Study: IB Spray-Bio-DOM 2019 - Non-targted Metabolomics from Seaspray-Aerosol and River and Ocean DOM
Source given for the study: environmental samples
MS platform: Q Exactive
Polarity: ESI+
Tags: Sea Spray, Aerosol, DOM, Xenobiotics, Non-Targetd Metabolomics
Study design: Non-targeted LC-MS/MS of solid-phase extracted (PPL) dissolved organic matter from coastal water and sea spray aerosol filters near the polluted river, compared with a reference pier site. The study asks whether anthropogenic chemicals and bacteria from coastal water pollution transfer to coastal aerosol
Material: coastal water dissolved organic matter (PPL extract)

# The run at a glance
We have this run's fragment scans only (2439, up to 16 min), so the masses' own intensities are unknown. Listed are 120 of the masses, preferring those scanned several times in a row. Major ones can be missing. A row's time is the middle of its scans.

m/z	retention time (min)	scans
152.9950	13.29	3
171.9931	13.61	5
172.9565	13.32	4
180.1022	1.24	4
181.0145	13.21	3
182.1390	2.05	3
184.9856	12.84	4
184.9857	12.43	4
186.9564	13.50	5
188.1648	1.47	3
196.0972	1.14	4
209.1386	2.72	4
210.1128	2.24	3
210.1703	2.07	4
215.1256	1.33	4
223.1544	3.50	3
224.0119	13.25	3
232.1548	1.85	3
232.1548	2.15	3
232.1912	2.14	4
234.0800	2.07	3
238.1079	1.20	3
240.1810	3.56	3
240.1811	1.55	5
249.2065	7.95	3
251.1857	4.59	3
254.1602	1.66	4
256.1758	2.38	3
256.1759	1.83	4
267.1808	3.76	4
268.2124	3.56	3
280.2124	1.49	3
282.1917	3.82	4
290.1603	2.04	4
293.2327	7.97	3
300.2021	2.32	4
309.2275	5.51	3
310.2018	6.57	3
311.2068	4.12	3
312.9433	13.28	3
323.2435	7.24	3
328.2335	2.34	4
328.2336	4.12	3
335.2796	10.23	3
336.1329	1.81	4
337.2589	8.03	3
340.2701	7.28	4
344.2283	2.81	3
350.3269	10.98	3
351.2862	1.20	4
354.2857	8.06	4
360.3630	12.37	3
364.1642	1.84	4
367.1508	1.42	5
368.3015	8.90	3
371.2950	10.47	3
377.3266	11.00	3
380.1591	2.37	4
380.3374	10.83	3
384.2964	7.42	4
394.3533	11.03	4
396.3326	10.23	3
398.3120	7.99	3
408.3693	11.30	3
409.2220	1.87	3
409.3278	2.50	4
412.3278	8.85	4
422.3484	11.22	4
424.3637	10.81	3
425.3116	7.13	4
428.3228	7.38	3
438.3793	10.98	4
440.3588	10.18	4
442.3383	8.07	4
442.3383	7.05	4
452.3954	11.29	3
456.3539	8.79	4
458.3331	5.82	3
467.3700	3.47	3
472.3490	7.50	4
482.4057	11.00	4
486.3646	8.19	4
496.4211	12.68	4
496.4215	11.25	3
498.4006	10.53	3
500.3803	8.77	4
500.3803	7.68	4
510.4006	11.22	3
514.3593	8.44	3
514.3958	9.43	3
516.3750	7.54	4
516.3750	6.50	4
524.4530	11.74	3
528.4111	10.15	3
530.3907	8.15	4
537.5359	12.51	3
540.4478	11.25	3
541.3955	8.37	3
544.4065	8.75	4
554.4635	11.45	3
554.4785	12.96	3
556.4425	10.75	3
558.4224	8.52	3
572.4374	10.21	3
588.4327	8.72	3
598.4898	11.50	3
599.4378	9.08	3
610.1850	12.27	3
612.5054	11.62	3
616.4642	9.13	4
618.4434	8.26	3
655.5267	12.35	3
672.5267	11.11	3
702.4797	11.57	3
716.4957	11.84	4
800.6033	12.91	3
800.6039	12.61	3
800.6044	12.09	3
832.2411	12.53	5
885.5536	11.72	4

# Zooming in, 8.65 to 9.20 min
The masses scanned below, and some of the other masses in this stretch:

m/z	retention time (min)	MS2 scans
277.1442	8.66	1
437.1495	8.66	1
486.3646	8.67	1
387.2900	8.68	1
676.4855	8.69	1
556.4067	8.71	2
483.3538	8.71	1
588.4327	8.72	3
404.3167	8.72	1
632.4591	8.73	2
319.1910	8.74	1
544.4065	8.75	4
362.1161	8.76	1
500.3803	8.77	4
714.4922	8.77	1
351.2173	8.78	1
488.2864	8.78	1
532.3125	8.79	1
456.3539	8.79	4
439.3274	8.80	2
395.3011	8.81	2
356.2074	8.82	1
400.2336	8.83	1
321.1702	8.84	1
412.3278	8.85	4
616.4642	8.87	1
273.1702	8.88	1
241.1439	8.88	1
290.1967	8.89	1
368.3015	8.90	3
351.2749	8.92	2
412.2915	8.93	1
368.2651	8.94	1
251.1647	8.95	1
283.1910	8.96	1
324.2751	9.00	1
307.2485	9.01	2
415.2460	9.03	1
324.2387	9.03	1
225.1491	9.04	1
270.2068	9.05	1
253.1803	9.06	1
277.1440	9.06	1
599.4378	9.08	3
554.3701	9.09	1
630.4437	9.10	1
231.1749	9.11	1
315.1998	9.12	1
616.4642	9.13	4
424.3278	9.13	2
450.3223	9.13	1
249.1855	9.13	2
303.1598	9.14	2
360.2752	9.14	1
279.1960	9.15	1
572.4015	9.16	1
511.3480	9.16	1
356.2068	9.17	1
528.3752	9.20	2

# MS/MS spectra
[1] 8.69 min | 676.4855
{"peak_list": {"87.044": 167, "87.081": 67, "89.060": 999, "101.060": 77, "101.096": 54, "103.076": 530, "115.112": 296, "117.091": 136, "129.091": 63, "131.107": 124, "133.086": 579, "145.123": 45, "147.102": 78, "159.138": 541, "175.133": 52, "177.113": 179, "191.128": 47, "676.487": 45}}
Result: Likely formula C32H66O13 ([M+NH4]+, ion C32H70NO13+). (p = 0.98). Likely class: Organooxygen compounds.
Peak formulas, by exact mass: m/z 676.487 precursor; m/z 191.128 C9H19O4+; m/z 177.113 C8H17O4+; m/z 175.133 C9H19O3+; m/z 159.138 C9H19O2+; m/z 147.102 C7H15O3+; m/z 145.123 C8H17O2+; m/z 133.086 C6H13O3+; m/z 131.107 C7H15O2+; m/z 129.091 C7H13O2+; m/z 117.091 C6H13O2+; m/z 115.112 C7H15O+; m/z 103.076 C5H11O2+; m/z 101.096 C6H13O+; m/z 101.060 C5H9O2+; m/z 89.060 C4H9O2+; m/z 87.081 C5H11O+; m/z 87.044 C4H7O2+

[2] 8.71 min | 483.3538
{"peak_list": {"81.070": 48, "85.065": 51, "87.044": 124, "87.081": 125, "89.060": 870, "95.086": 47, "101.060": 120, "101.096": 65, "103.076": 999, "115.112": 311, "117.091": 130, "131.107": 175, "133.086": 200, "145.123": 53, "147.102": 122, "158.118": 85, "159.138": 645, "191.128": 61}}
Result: Composition C24H51O9+; not identified further. (p = 0.99).
Peak formulas, by exact mass: m/z 191.128 C9H19O4+; m/z 159.138 C9H19O2+; m/z 147.102 C7H15O3+; m/z 145.123 C8H17O2+; m/z 133.086 C6H13O3+; m/z 131.107 C7H15O2+; m/z 117.091 C6H13O2+; m/z 115.112 C7H15O+; m/z 103.076 C5H11O2+; m/z 101.096 C6H13O+; m/z 101.060 C5H9O2+; m/z 95.086 C7H11+; m/z 89.060 C4H9O2+; m/z 87.081 C5H11O+; m/z 87.044 C4H7O2+; m/z 85.065 C5H9O+; m/z 81.070 C6H9+

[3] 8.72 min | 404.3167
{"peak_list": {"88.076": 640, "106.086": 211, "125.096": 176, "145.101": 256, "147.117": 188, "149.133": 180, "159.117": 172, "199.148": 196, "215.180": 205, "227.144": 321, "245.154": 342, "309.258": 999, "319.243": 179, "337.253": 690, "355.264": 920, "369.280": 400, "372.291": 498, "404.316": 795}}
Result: Composition C25H42NO3+; not identified further. (p = 0.99).
Peak formulas, by exact mass: m/z 404.316 precursor; m/z 372.291 C24H38NO2+ loss of CH4O; m/z 369.280 C25H37O2+ loss of H2O + NH3; m/z 355.264 C24H35O2+; m/z 337.253 C24H33O+; m/z 319.243 C24H31+; m/z 309.258 C23H33+; m/z 245.154 C16H21O2+; m/z 215.180 C16H23+; m/z 199.148 C15H19+; m/z 159.117 C12H15+; m/z 149.133 C11H17+; m/z 147.117 C11H15+; m/z 145.101 C11H13+; m/z 125.096 C8H13O+; m/z 106.086 C4H12NO2+; m/z 88.076 C4H10NO+

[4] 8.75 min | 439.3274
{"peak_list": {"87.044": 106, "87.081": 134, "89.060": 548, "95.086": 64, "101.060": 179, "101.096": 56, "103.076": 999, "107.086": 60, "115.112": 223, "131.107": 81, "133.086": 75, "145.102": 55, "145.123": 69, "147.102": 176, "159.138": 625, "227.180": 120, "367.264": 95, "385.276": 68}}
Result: Likely formula C22H46O8 ([M+H]+, ion C22H47O8+). (p = 0.97).
Peak formulas, by exact mass: m/z 227.180 C17H23+; m/z 159.138 C9H19O2+; m/z 147.102 C7H15O3+; m/z 145.123 C8H17O2+; m/z 145.102 C11H13+; m/z 133.086 C6H13O3+; m/z 131.107 C7H15O2+; m/z 115.112 C7H15O+; m/z 107.086 C8H11+; m/z 103.076 C5H11O2+; m/z 101.096 C6H13O+; m/z 101.060 C5H9O2+; m/z 95.086 C7H11+; m/z 89.060 C4H9O2+; m/z 87.081 C5H11O+; m/z 87.044 C4H7O2+
Structure candidates for C22H46O8 [M+H]+, most likely first: CCCCOCCOCCOCCOCCOCCOCCOCCOCCCC: 0.10; not listed: 0.90

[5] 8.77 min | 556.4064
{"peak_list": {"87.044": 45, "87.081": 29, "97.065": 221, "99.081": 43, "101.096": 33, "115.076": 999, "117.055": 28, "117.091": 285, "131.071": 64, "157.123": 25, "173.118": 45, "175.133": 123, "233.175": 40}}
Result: Likely formula C27H54O10 ([M+NH4]+, ion C27H58NO10+). (p = 0.97).
Peak formulas, by exact mass: m/z 175.133 C9H19O3+; m/z 173.118 C9H17O3+; m/z 131.071 C6H11O3+; m/z 117.091 C6H13O2+; m/z 115.076 C6H11O2+; m/z 99.081 C6H11O+; m/z 97.065 C6H9O+; m/z 87.044 C4H7O2+

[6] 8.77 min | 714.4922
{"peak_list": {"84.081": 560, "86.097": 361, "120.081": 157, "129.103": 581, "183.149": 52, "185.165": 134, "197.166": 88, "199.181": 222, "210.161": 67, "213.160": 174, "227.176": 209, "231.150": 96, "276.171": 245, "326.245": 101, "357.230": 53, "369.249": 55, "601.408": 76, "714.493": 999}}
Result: Tentative composition C38H64N7O6+. (p = 0.58).
Peak formulas, by exact mass: m/z 714.493 precursor; m/z 601.408 C32H53N6O5+; m/z 357.230 C20H29N4O2+; m/z 326.245 C17H32N3O3+; m/z 276.171 C15H22N3O2+; m/z 231.150 C14H19N2O+; m/z 227.176 C12H23N2O2+; m/z 213.160 C11H21N2O2+; m/z 210.161 C11H20N3O+; m/z 199.181 C11H23N2O+; m/z 197.166 C11H21N2O+; m/z 185.165 C10H21N2O+; m/z 183.149 C10H19N2O+; m/z 129.103 C6H13N2O+; m/z 120.081 C8H10N+; m/z 86.097 C5H12N+; m/z 84.081 C5H10N+

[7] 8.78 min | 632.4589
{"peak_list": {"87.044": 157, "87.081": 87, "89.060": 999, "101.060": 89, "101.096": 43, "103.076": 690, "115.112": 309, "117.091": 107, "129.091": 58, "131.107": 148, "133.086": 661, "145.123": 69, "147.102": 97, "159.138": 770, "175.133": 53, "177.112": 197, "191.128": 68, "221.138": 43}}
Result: Likely formula C30H62O12 ([M+NH4]+, ion C30H66NO12+). (p = 0.99).
Peak formulas, by exact mass: m/z 221.138 C10H21O5+; m/z 191.128 C9H19O4+; m/z 177.112 C8H17O4+; m/z 175.133 C9H19O3+; m/z 159.138 C9H19O2+; m/z 147.102 C7H15O3+; m/z 145.123 C8H17O2+; m/z 133.086 C6H13O3+; m/z 131.107 C7H15O2+; m/z 129.091 C7H13O2+; m/z 117.091 C6H13O2+; m/z 115.112 C7H15O+; m/z 103.076 C5H11O2+; m/z 101.096 C6H13O+; m/z 101.060 C5H9O2+; m/z 89.060 C4H9O2+; m/z 87.081 C5H11O+; m/z 87.044 C4H7O2+

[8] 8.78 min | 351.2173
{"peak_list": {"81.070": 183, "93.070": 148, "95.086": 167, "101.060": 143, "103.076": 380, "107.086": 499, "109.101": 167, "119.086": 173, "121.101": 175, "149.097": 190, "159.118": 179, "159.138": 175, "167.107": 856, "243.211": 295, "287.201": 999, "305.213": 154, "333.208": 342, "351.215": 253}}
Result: Likely formula C20H30O5 ([M+H]+, ion C20H31O5+). (p = 0.95).
Peak formulas, by exact mass: m/z 351.215 precursor; m/z 287.201 C19H27O2+ loss of CH2O2 + H2O; m/z 243.211 C18H27+; m/z 167.107 C10H15O2+; m/z 159.138 C9H19O2+; m/z 159.118 C12H15+; m/z 149.097 C10H13O+; m/z 121.101 C9H13+; m/z 119.086 C9H11+; m/z 109.101 C8H13+; m/z 107.086 C8H11+; m/z 103.076 C5H11O2+; m/z 101.060 C5H9O2+; m/z 95.086 C7H11+; m/z 93.070 C7H9+; m/z 81.070 C6H9+

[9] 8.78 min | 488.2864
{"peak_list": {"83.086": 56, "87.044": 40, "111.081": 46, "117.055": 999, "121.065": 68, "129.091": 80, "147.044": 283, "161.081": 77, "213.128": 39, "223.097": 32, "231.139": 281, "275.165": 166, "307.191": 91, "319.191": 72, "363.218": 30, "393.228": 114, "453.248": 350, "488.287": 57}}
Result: Likely formula C24H38O9 ([M+NH4]+, ion C24H42NO9+). (p = 0.90).
Peak formulas, by exact mass: m/z 488.287 precursor; m/z 453.248 C24H37O8+ loss of H2O + NH3; m/z 393.228 C22H33O6+; m/z 307.191 C18H27O4+; m/z 231.139 C15H19O2+; m/z 161.081 C7H13O4+; m/z 147.044 C9H7O2+; m/z 129.091 C7H13O2+; m/z 121.065 C8H9O+; m/z 117.055 C5H9O3+; m/z 111.081 C7H11O+; m/z 83.086 C6H11+

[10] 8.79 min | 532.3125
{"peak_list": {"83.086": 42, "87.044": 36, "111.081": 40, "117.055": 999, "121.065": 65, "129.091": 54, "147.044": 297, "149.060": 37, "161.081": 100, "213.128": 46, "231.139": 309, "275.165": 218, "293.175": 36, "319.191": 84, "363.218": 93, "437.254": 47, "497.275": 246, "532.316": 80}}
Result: Likely formula C26H42O10 ([M+NH4]+, ion C26H46NO10+). (p = 0.95).
Peak formulas, by exact mass: m/z 532.316 precursor; m/z 497.275 C26H41O9+ loss of H2O + NH3; m/z 437.254 C24H37O7+; m/z 275.165 C17H23O3+; m/z 231.139 C15H19O2+; m/z 213.128 C15H17O+; m/z 161.081 C7H13O4+; m/z 147.044 C9H7O2+; m/z 129.091 C7H13O2+; m/z 121.065 C8H9O+; m/z 117.055 C5H9O3+; m/z 83.086 C6H11+

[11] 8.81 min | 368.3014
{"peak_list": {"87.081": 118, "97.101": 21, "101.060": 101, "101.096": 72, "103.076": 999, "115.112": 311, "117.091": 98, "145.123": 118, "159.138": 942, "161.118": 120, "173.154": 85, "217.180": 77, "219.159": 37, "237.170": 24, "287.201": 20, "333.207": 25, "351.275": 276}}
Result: Likely formula C18H38O6 ([M+NH4]+, ion C18H42NO6+). (p = 0.92).
Peak formulas, by exact mass: m/z 351.275 C18H39O6+ loss of NH3; m/z 173.154 C10H21O2+; m/z 161.118 C8H17O3+; m/z 159.138 C9H19O2+; m/z 145.123 C8H17O2+; m/z 117.091 C6H13O2+; m/z 115.112 C7H15O+; m/z 103.076 C5H11O2+; m/z 101.096 C6H13O+; m/z 101.060 C5H9O2+; m/z 87.081 C5H11O+

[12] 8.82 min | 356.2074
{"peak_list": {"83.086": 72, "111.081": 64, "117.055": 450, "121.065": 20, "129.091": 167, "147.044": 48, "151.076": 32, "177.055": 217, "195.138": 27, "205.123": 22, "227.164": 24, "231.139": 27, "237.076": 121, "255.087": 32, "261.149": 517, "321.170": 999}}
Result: Likely formula C18H26O6 ([M+NH4]+, ion C18H30NO6+). (p = 0.99).
Peak formulas, by exact mass: m/z 321.170 C18H25O5+ loss of H2O + NH3; m/z 261.149 C16H21O3+; m/z 177.055 C10H9O3+; m/z 147.044 C9H7O2+; m/z 129.091 C7H13O2+; m/z 117.055 C5H9O3+; m/z 111.081 C7H11O+; m/z 83.086 C6H11+

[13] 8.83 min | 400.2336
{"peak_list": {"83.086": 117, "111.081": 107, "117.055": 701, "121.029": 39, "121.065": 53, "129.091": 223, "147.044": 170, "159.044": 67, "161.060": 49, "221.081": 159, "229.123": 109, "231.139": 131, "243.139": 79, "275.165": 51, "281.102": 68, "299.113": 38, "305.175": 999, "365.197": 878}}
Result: Likely formula C20H30O7 ([M+NH4]+, ion C20H34NO7+). (p = 0.93).
Peak formulas, by exact mass: m/z 365.197 C20H29O6+ loss of H2O + NH3; m/z 305.175 C18H25O4+; m/z 275.165 C17H23O3+; m/z 161.060 C10H9O2+; m/z 159.044 C10H7O2+; m/z 147.044 C9H7O2+; m/z 129.091 C7H13O2+; m/z 121.065 C8H9O+; m/z 117.055 C5H9O3+; m/z 111.081 C7H11O+; m/z 83.086 C6H11+

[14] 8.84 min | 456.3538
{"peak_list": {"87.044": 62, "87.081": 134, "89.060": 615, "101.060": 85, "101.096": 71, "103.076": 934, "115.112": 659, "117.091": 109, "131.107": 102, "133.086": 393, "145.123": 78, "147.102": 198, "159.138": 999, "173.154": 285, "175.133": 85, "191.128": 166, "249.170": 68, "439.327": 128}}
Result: Comes out with scan 4, and together they fit one molecule, C22H46O8, as [M+H]+ there and [M+NH4]+ here. So this ion is probably C22H50NO8+.
Peak formulas, by exact mass: m/z 439.327 C22H47O8+ loss of NH3; m/z 249.170 C12H25O5+; m/z 191.128 C9H19O4+; m/z 175.133 C9H19O3+; m/z 173.154 C10H21O2+; m/z 159.138 C9H19O2+; m/z 147.102 C7H15O3+; m/z 145.123 C8H17O2+; m/z 133.086 C6H13O3+; m/z 131.107 C7H15O2+; m/z 117.091 C6H13O2+; m/z 115.112 C7H15O+; m/z 103.076 C5H11O2+; m/z 101.096 C6H13O+; m/z 101.060 C5H9O2+; m/z 89.060 C4H9O2+; m/z 87.081 C5H11O+; m/z 87.044 C4H7O2+

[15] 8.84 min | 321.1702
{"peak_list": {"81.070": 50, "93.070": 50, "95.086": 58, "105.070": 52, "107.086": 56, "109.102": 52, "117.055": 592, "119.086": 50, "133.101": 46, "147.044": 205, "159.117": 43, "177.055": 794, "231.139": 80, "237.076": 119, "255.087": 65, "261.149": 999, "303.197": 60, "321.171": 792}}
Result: Appears at about the same time as scan 12, and the two masses fit one molecule, C18H26O6, as [M+NH4]+ there and [M+H-H2O]+ here. The ion is then C18H25O5+.
Peak formulas, by exact mass: m/z 321.171 precursor; m/z 261.149 C16H21O3+ loss of C2H4O2; m/z 237.076 C12H13O5+ loss of C6H12; m/z 231.139 C15H19O2+ loss of C3H6O3; m/z 177.055 C10H9O3+; m/z 159.117 C12H15+; m/z 147.044 C9H7O2+; m/z 133.101 C10H13+; m/z 119.086 C9H11+; m/z 117.055 C5H9O3+; m/z 109.102 C8H13+; m/z 107.086 C8H11+; m/z 105.070 C8H9+; m/z 95.086 C7H11+; m/z 93.070 C7H9+; m/z 81.070 C6H9+

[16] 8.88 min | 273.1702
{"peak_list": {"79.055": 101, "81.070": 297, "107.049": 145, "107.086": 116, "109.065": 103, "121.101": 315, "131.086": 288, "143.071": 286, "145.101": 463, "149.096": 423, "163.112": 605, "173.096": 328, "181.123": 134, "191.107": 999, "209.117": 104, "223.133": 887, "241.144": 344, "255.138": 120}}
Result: Likely formula C14H24O5 ([M+H]+, ion C14H25O5+). (p = 0.99).
Peak formulas, by exact mass: m/z 241.144 C13H21O4+ loss of CH4O; m/z 223.133 C13H19O3+; m/z 209.117 C12H17O3+; m/z 191.107 C12H15O2+; m/z 181.123 C11H17O2+ loss of C3H8O3; m/z 173.096 C12H13O+; m/z 163.112 C11H15O+; m/z 149.096 C10H13O+; m/z 145.101 C11H13+; m/z 143.071 C7H11O3+; m/z 131.086 C10H11+; m/z 121.101 C9H13+; m/z 109.065 C7H9O+; m/z 107.086 C8H11+; m/z 107.049 C7H7O+; m/z 81.070 C6H9+; m/z 79.055 C6H7+

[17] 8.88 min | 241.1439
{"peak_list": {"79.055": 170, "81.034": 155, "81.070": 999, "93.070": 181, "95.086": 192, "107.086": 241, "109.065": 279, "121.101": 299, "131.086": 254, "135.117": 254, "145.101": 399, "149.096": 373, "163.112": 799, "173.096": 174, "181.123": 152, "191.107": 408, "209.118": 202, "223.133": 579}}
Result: Composition C13H21O4+; not identified further. (p = 1.00).
Peak formulas, by exact mass: m/z 223.133 C13H19O3+ loss of H2O; m/z 209.118 C12H17O3+ loss of CH4O; m/z 191.107 C12H15O2+; m/z 181.123 C11H17O2+ loss of C2H4O2; m/z 173.096 C12H13O+; m/z 163.112 C11H15O+ loss of C2H6O3; m/z 149.096 C10H13O+ loss of C3H8O3; m/z 145.101 C11H13+; m/z 135.117 C10H15+; m/z 131.086 C10H11+; m/z 121.101 C9H13+; m/z 109.065 C7H9O+; m/z 107.086 C8H11+; m/z 95.086 C7H11+; m/z 93.070 C7H9+; m/z 81.070 C6H9+; m/z 81.034 C5H5O+; m/z 79.055 C6H7+

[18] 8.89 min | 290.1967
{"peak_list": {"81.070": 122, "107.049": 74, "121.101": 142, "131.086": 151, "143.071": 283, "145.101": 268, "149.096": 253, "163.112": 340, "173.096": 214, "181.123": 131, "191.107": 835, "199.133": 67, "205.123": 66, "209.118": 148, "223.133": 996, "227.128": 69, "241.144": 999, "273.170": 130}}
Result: Appears at about the same time as scan 16, and together they fit one molecule, C14H24O5, as [M+H]+ there and [M+NH4]+ here. So this ion is probably C14H28NO5+.
Peak formulas, by exact mass: m/z 273.170 C14H25O5+ loss of NH3; m/z 241.144 C13H21O4+; m/z 227.128 C12H19O4+; m/z 223.133 C13H19O3+; m/z 209.118 C12H17O3+; m/z 205.123 C13H17O2+; m/z 199.133 C11H19O3+ loss of C3H9NO2; m/z 191.107 C12H15O2+; m/z 181.123 C11H17O2+; m/z 173.096 C12H13O+; m/z 163.112 C11H15O+; m/z 149.096 C10H13O+; m/z 145.101 C11H13+; m/z 143.071 C7H11O3+; m/z 131.086 C10H11+; m/z 121.101 C9H13+; m/z 107.049 C7H7O+; m/z 81.070 C6H9+

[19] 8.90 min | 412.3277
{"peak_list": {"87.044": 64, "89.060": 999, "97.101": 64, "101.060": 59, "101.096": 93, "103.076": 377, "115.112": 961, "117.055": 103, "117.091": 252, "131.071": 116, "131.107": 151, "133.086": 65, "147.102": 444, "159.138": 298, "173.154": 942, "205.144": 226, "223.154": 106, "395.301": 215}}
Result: Likely formula C20H42O7 ([M+NH4]+, ion C20H46NO7+). (p = 0.98). Likely class: Organooxygen compounds.
Peak formulas, by exact mass: m/z 395.301 C20H43O7+ loss of NH3; m/z 223.154 C10H23O5+; m/z 205.144 C10H21O4+; m/z 173.154 C10H21O2+; m/z 159.138 C9H19O2+; m/z 147.102 C7H15O3+; m/z 133.086 C6H13O3+; m/z 131.107 C7H15O2+; m/z 131.071 C6H11O3+; m/z 117.091 C6H13O2+; m/z 117.055 C5H9O3+; m/z 115.112 C7H15O+; m/z 103.076 C5H11O2+; m/z 101.096 C6H13O+; m/z 101.060 C5H9O2+; m/z 97.101 C7H13+; m/z 89.060 C4H9O2+; m/z 87.044 C4H7O2+
Structure candidates for C20H42O7 [M+NH4]+, most likely first: CCCCOCC(C)OCC(C)OCC(C)OCC(C)OCCOCCO (in silico): 0.09; CCCCOCCCOCCCOCCCOCCCOCCOCCO (in silico): 0.04; not listed: 0.87

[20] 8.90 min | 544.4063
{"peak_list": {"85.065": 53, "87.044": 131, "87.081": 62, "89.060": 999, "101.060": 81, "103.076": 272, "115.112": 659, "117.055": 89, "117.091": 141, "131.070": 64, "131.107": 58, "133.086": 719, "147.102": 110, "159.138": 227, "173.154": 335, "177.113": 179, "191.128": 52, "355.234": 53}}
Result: Likely formula C26H54O10 ([M+NH4]+, ion C26H58NO10+). (p = 0.98).
Peak formulas, by exact mass: m/z 355.234 C16H35O8+; m/z 191.128 C9H19O4+; m/z 177.113 C8H17O4+; m/z 173.154 C10H21O2+; m/z 159.138 C9H19O2+; m/z 147.102 C7H15O3+; m/z 133.086 C6H13O3+; m/z 131.107 C7H15O2+; m/z 131.070 C6H11O3+; m/z 117.091 C6H13O2+; m/z 117.055 C5H9O3+; m/z 115.112 C7H15O+; m/z 103.076 C5H11O2+; m/z 101.060 C5H9O2+; m/z 89.060 C4H9O2+; m/z 87.081 C5H11O+; m/z 87.044 C4H7O2+; m/z 85.065 C5H9O+
Structure candidates for C26H54O10 [M+NH4]+, most likely first: CCCCOCC(C)OCC(C)OCC(C)OCC(C)OCCOCCOCCOCCOCCO (in silico): 0.10; not listed: 0.90

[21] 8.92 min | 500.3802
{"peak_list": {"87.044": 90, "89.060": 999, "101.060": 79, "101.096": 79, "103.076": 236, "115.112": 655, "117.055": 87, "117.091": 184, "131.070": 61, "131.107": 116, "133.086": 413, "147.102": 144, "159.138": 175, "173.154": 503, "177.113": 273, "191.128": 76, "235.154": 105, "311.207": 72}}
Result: Likely formula C24H50O9 ([M+NH4]+, ion C24H54NO9+). (p = 0.99).
Peak formulas, by exact mass: m/z 311.207 C14H31O7+; m/z 235.154 C11H23O5+; m/z 191.128 C9H19O4+; m/z 177.113 C8H17O4+; m/z 173.154 C10H21O2+; m/z 159.138 C9H19O2+; m/z 147.102 C7H15O3+; m/z 133.086 C6H13O3+; m/z 131.107 C7H15O2+; m/z 131.070 C6H11O3+; m/z 117.091 C6H13O2+; m/z 117.055 C5H9O3+; m/z 115.112 C7H15O+; m/z 103.076 C5H11O2+; m/z 101.096 C6H13O+; m/z 101.060 C5H9O2+; m/z 89.060 C4H9O2+; m/z 87.044 C4H7O2+

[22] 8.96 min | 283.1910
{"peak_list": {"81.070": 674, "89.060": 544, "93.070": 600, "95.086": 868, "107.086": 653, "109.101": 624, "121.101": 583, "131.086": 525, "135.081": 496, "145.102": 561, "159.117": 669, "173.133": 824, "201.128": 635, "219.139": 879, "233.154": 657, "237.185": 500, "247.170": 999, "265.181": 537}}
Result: Likely formula C16H26O4 ([M+H]+, ion C16H27O4+). (p = 0.88).
Peak formulas, by exact mass: m/z 265.181 C16H25O3+ loss of H2O; m/z 247.170 C16H23O2+ loss of 2 H2O; m/z 237.185 C15H25O2+ loss of CH2O2; m/z 233.154 C15H21O2+; m/z 219.139 C14H19O2+; m/z 201.128 C14H17O+; m/z 173.133 C13H17+; m/z 145.102 C11H13+; m/z 135.081 C9H11O+; m/z 131.086 C10H11+; m/z 121.101 C9H13+; m/z 109.101 C8H13+; m/z 107.086 C8H11+; m/z 95.086 C7H11+; m/z 93.070 C7H9+; m/z 81.070 C6H9+

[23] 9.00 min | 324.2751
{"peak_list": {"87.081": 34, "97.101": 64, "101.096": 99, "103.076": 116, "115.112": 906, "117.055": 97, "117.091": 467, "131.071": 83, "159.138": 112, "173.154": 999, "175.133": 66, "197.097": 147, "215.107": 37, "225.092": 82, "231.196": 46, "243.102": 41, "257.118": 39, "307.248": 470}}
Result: Likely formula C16H34O5 ([M+NH4]+, ion C16H38NO5+). (p = 0.96).
Peak formulas, by exact mass: m/z 307.248 C16H35O5+ loss of NH3; m/z 231.196 C13H27O3+; m/z 175.133 C9H19O3+; m/z 173.154 C10H21O2+; m/z 159.138 C9H19O2+; m/z 131.071 C6H11O3+; m/z 117.091 C6H13O2+; m/z 117.055 C5H9O3+; m/z 115.112 C7H15O+; m/z 103.076 C5H11O2+; m/z 101.096 C6H13O+; m/z 97.101 C7H13+
Structure candidates for C16H34O5 [M+NH4]+, most likely first: CCCCOCC(C)OCC(C)OCC(C)OCC(C)O: 0.45; 3-[3-[3-(3-butoxypropoxy)propoxy]propoxy]propan-1-ol, CCCCOCCCOCCCOCCCOCCCO: 0.16; 2-[2-[2-(2-butoxypropoxy)propoxy]propoxy]propan-1-ol, CCCCOC(C)COC(C)COC(C)COC(C)CO: 0.04; not listed: 0.35

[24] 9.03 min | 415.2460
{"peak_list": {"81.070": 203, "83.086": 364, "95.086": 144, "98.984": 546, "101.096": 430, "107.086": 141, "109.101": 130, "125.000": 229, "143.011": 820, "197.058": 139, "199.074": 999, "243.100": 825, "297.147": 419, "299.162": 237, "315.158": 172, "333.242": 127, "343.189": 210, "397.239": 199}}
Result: Level 3: C18H39O8P | [M+H]+ | C(CC)COCCOP(=O)(OCCOCCCC)OCCOCCC(C)O or isomer.
Peak formulas, by exact mass: m/z 343.189 C14H32O7P+ loss of C4H8O; m/z 315.158 C12H28O7P+; m/z 299.162 C12H28O6P+; m/z 297.147 C12H26O6P+; m/z 243.100 C8H20O6P+; m/z 199.074 C6H16O5P+; m/z 197.058 C6H14O5P+; m/z 143.011 C2H8O5P+; m/z 125.000 C2H6O4P+; m/z 101.096 C6H13O+; m/z 98.984 H4O4P+; m/z 83.086 C6H11+; m/z 81.070 C6H9+

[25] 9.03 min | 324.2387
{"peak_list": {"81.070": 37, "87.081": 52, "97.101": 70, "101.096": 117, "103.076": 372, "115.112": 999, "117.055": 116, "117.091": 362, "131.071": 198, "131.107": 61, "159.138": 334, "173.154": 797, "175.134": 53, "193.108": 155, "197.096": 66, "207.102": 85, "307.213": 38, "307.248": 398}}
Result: Likely formula C15H30O6 ([M+NH4]+, ion C15H34NO6+). (p = 0.99).
Peak formulas, by exact mass: m/z 193.108 C8H17O5+; m/z 175.134 C9H19O3+; m/z 173.154 C10H21O2+; m/z 159.138 C9H19O2+; m/z 131.107 C7H15O2+; m/z 131.071 C6H11O3+; m/z 117.091 C6H13O2+; m/z 117.055 C5H9O3+; m/z 115.112 C7H15O+; m/z 103.076 C5H11O2+; m/z 101.096 C6H13O+; m/z 97.101 C7H13+; m/z 87.081 C5H11O+

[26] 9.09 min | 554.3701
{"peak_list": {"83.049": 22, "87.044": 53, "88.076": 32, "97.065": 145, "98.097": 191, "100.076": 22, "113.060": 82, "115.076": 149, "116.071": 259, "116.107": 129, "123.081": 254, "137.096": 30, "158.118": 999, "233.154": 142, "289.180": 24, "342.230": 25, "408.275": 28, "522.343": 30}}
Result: Likely formula C30H51NO8 ([M+H]+, ion C30H52NO8+). (p = 0.96).
Peak formulas, by exact mass: m/z 233.154 C15H21O2+; m/z 158.118 C8H16NO2+; m/z 123.081 C8H11O+; m/z 116.107 C6H14NO+; m/z 116.071 C5H10NO2+; m/z 115.076 C6H11O2+; m/z 113.060 C6H9O2+; m/z 98.097 C6H12N+; m/z 97.065 C6H9O+; m/z 87.044 C4H7O2+
Structure candidates, most likely first: CCC1OC(=O)C(C)=CC(C)C(OC2OC(C)CC(N(C)C)C2O)C(C)(OC)CC(C)C(=O)C(C)=CC1(C)O as [M+H]+: 0.25; CCC1OC(=O)C(C)C(O)C(C)C(OC2OC(C)CC(N(C)C)C2O)C(C)(OC)CC(C)C(=O)C(C)=CC1(C)O as [M+H-H2O]+: 0.06; CCC1OC(=O)C(C)C(O)C(C)C(OC2OC(C)CC(N(C)C)C2O)C(C)(OC)CC(C)=C2OC1(C)C=C2C as [M+H]+: 0.06; CCC1OC(=O)C(C)C(=O)C(C)C(OC2OC(C)CC(N(C)C)C2O)C(C)(OC)CC(C)C(=O)C(C)=CC1C as [M+H]+ (in silico): 0.03; not listed: 0.60

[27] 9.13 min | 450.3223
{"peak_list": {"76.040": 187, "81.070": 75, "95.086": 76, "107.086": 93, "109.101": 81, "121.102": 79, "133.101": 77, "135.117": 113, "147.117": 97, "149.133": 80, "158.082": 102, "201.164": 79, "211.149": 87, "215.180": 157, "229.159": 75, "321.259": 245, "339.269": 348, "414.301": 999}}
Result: Glycoursodeoxycholic acid, CC(CCC(=O)NCC(=O)O)C1CCC2C3C(O)CC4CC(O)CCC4(C)C3CCC12C or a close isomer (C26H43NO5, [M+H]+). (p = 0.97).
Peak formulas, by exact mass: m/z 414.301 C26H40NO3+ loss of 2 H2O; m/z 339.269 C24H35O+; m/z 321.259 C24H33+; m/z 229.159 C16H21O+; m/z 215.180 C16H23+; m/z 211.149 C16H19+; m/z 201.164 C15H21+; m/z 158.082 C7H12NO3+; m/z 149.133 C11H17+; m/z 147.117 C11H15+; m/z 135.117 C10H15+; m/z 133.101 C10H13+; m/z 121.102 C9H13+; m/z 109.101 C8H13+; m/z 107.086 C8H11+; m/z 95.086 C7H11+; m/z 81.070 C6H9+; m/z 76.040 C2H6NO2+

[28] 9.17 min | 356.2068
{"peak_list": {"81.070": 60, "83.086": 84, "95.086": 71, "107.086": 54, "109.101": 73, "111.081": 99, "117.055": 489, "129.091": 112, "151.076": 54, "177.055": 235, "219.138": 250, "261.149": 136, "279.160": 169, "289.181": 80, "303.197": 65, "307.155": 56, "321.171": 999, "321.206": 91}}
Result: Likely formula C18H26O6 ([M+NH4]+, ion C18H30NO6+). (p = 0.89).
Peak formulas, by exact mass: m/z 321.171 C18H25O5+ loss of H2O + NH3; m/z 307.155 C17H23O5+; m/z 279.160 C16H23O4+ loss of C2H7NO2; m/z 261.149 C16H21O3+; m/z 219.138 C14H19O2+; m/z 177.055 C10H9O3+; m/z 151.076 C9H11O2+; m/z 129.091 C7H13O2+; m/z 117.055 C5H9O3+; m/z 111.081 C7H11O+; m/z 109.101 C8H13+; m/z 107.086 C8H11+; m/z 95.086 C7H11+; m/z 83.086 C6H11+; m/z 81.070 C6H9+

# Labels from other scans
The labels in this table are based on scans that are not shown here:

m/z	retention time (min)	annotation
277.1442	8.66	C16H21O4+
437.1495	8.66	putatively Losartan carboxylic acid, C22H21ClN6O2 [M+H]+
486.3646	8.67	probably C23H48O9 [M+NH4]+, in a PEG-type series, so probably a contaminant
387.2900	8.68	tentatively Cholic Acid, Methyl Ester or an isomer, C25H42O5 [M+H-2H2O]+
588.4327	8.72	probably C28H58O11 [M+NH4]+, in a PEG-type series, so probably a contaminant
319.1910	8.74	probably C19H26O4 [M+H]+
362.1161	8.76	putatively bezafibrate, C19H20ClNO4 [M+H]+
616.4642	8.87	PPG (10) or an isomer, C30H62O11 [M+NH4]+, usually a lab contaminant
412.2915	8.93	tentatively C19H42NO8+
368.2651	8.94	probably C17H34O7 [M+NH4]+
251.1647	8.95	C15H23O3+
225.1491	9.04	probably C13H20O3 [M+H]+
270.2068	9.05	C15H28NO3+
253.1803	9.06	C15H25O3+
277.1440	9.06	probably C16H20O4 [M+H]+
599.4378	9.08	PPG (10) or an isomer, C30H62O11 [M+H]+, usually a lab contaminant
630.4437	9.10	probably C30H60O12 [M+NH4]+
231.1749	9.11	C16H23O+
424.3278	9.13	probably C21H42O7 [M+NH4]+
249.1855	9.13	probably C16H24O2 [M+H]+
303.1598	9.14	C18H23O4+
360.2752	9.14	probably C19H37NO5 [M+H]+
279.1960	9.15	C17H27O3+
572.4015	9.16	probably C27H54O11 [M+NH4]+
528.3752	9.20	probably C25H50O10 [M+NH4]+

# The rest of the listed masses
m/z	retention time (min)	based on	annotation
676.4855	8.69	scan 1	probably C32H66O13 [M+NH4]+, in a PEG-type series, so probably a contaminant
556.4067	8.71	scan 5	probably C27H54O10 [M+NH4]+
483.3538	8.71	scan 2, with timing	probably [M+H]+ of the molecule that gives 500.3803 (C24H50O9), in a PEG-type series, so probably a contaminant
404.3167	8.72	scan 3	C25H42NO3+
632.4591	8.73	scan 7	probably C30H62O12 [M+NH4]+, in a PEG-type series, so probably a contaminant
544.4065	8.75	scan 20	probably C26H54O10 [M+NH4]+, in a PEG-type series, so probably a contaminant
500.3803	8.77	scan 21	probably C24H50O9 [M+NH4]+, in a PEG-type series, so probably a contaminant
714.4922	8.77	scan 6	tentatively C38H64N7O6+
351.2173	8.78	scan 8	probably C20H30O5 [M+H]+
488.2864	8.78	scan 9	probably C24H38O9 [M+NH4]+, in a PEG-type series, so probably a contaminant
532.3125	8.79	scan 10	probably C26H42O10 [M+NH4]+, in a PEG-type series, so probably a contaminant
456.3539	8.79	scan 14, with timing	probably [M+NH4]+ of the molecule that gives 439.3274 (C22H46O8), in a PEG-type series, so probably a contaminant
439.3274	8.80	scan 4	probably C22H46O8 [M+H]+, in a PEG-type series, so probably a contaminant
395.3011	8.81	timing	probably [M+H]+ of the molecule that gives 412.3278 (C20H42O7), in a PEG-type series, so probably a contaminant
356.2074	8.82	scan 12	probably C18H26O6 [M+NH4]+, in a PEG-type series, so probably a contaminant
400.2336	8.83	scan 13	probably C20H30O7 [M+NH4]+, in a PEG-type series, so probably a contaminant
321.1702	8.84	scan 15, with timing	probably [M+H-H2O]+ of the molecule that gives 356.2074 (C18H26O6), in a PEG-type series, so probably a contaminant
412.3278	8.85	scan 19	probably C20H42O7 [M+NH4]+, in a PEG-type series, so probably a contaminant
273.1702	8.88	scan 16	probably C14H24O5 [M+H]+
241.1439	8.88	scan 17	C13H21O4+
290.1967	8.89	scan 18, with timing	probably [M+NH4]+ of the molecule that gives 273.1702 (C14H24O5)
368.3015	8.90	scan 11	probably C18H38O6 [M+NH4]+, in a PEG-type series, so probably a contaminant
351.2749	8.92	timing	probably [M+H]+ of the molecule that gives 368.3015 (C18H38O6), in a PEG-type series, so probably a contaminant
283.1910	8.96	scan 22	probably C16H26O4 [M+H]+
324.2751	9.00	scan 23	probably C16H34O5 [M+NH4]+, in a PEG-type series, so probably a contaminant
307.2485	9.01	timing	probably [M+H]+ of the molecule that gives 324.2751 (C16H34O5), in a PEG-type series, so probably a contaminant
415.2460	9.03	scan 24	tentatively CCCCOCCOP(=O)(OCCOCCCC)OCCOCCC(C)O or an isomer, C18H39O8P [M+H]+, usually a lab contaminant
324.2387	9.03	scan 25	probably C15H30O6 [M+NH4]+
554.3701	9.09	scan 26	probably C30H51NO8 [M+H]+
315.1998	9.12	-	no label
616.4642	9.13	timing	probably [M+NH4]+ of the molecule that gives 599.4378 (PPG (10) or an isomer), usually a lab contaminant
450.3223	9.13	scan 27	Glycoursodeoxycholic acid or an isomer, C26H43NO5 [M+H]+
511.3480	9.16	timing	probably [M+H]+ of the molecule that gives 528.3752 (C25H50O10)
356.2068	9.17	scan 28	probably C18H26O6 [M+NH4]+, in a PEG-type series, so probably a contaminant

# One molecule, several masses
- At 8.77 min, 2 masses probably come from one molecule, C24H50O9, in a PEG-type series, so probably a contaminant: 500.3803 [M+NH4]+ and 483.3538 [M+H]+.
- At 8.80 min, 2 masses probably come from one molecule, C22H46O8, in a PEG-type series, so probably a contaminant: 439.3274 [M+H]+ and 456.3539 [M+NH4]+.
- At 8.82 min, 2 masses probably come from one molecule, C18H26O6, in a PEG-type series, so probably a contaminant: 356.2074 [M+NH4]+ and 321.1702 [M+H-H2O]+.
- At 8.85 min, 2 masses probably come from one molecule, C20H42O7, in a PEG-type series, so probably a contaminant: 412.3278 [M+NH4]+ and 395.3011 [M+H]+.
- At 8.88 min, 2 masses probably come from one molecule, C14H24O5: 273.1702 [M+H]+ and 290.1967 [M+NH4]+.
- At 8.90 min, 2 masses probably come from one molecule, C18H38O6, in a PEG-type series, so probably a contaminant: 368.3015 [M+NH4]+ and 351.2749 [M+H]+.
- At 9.00 min, 2 masses probably come from one molecule, C16H34O5, in a PEG-type series, so probably a contaminant: 324.2751 [M+NH4]+ and 307.2485 [M+H]+.
- At 9.08 min, 2 masses probably come from one molecule, PPG (10) or an isomer (C30H62O11), usually a lab contaminant: 599.4378 [M+H]+ and 616.4642 [M+NH4]+.
- At 9.20 min, 2 masses probably come from one molecule, C25H50O10: 528.3752 [M+NH4]+ and 511.3480 [M+H]+.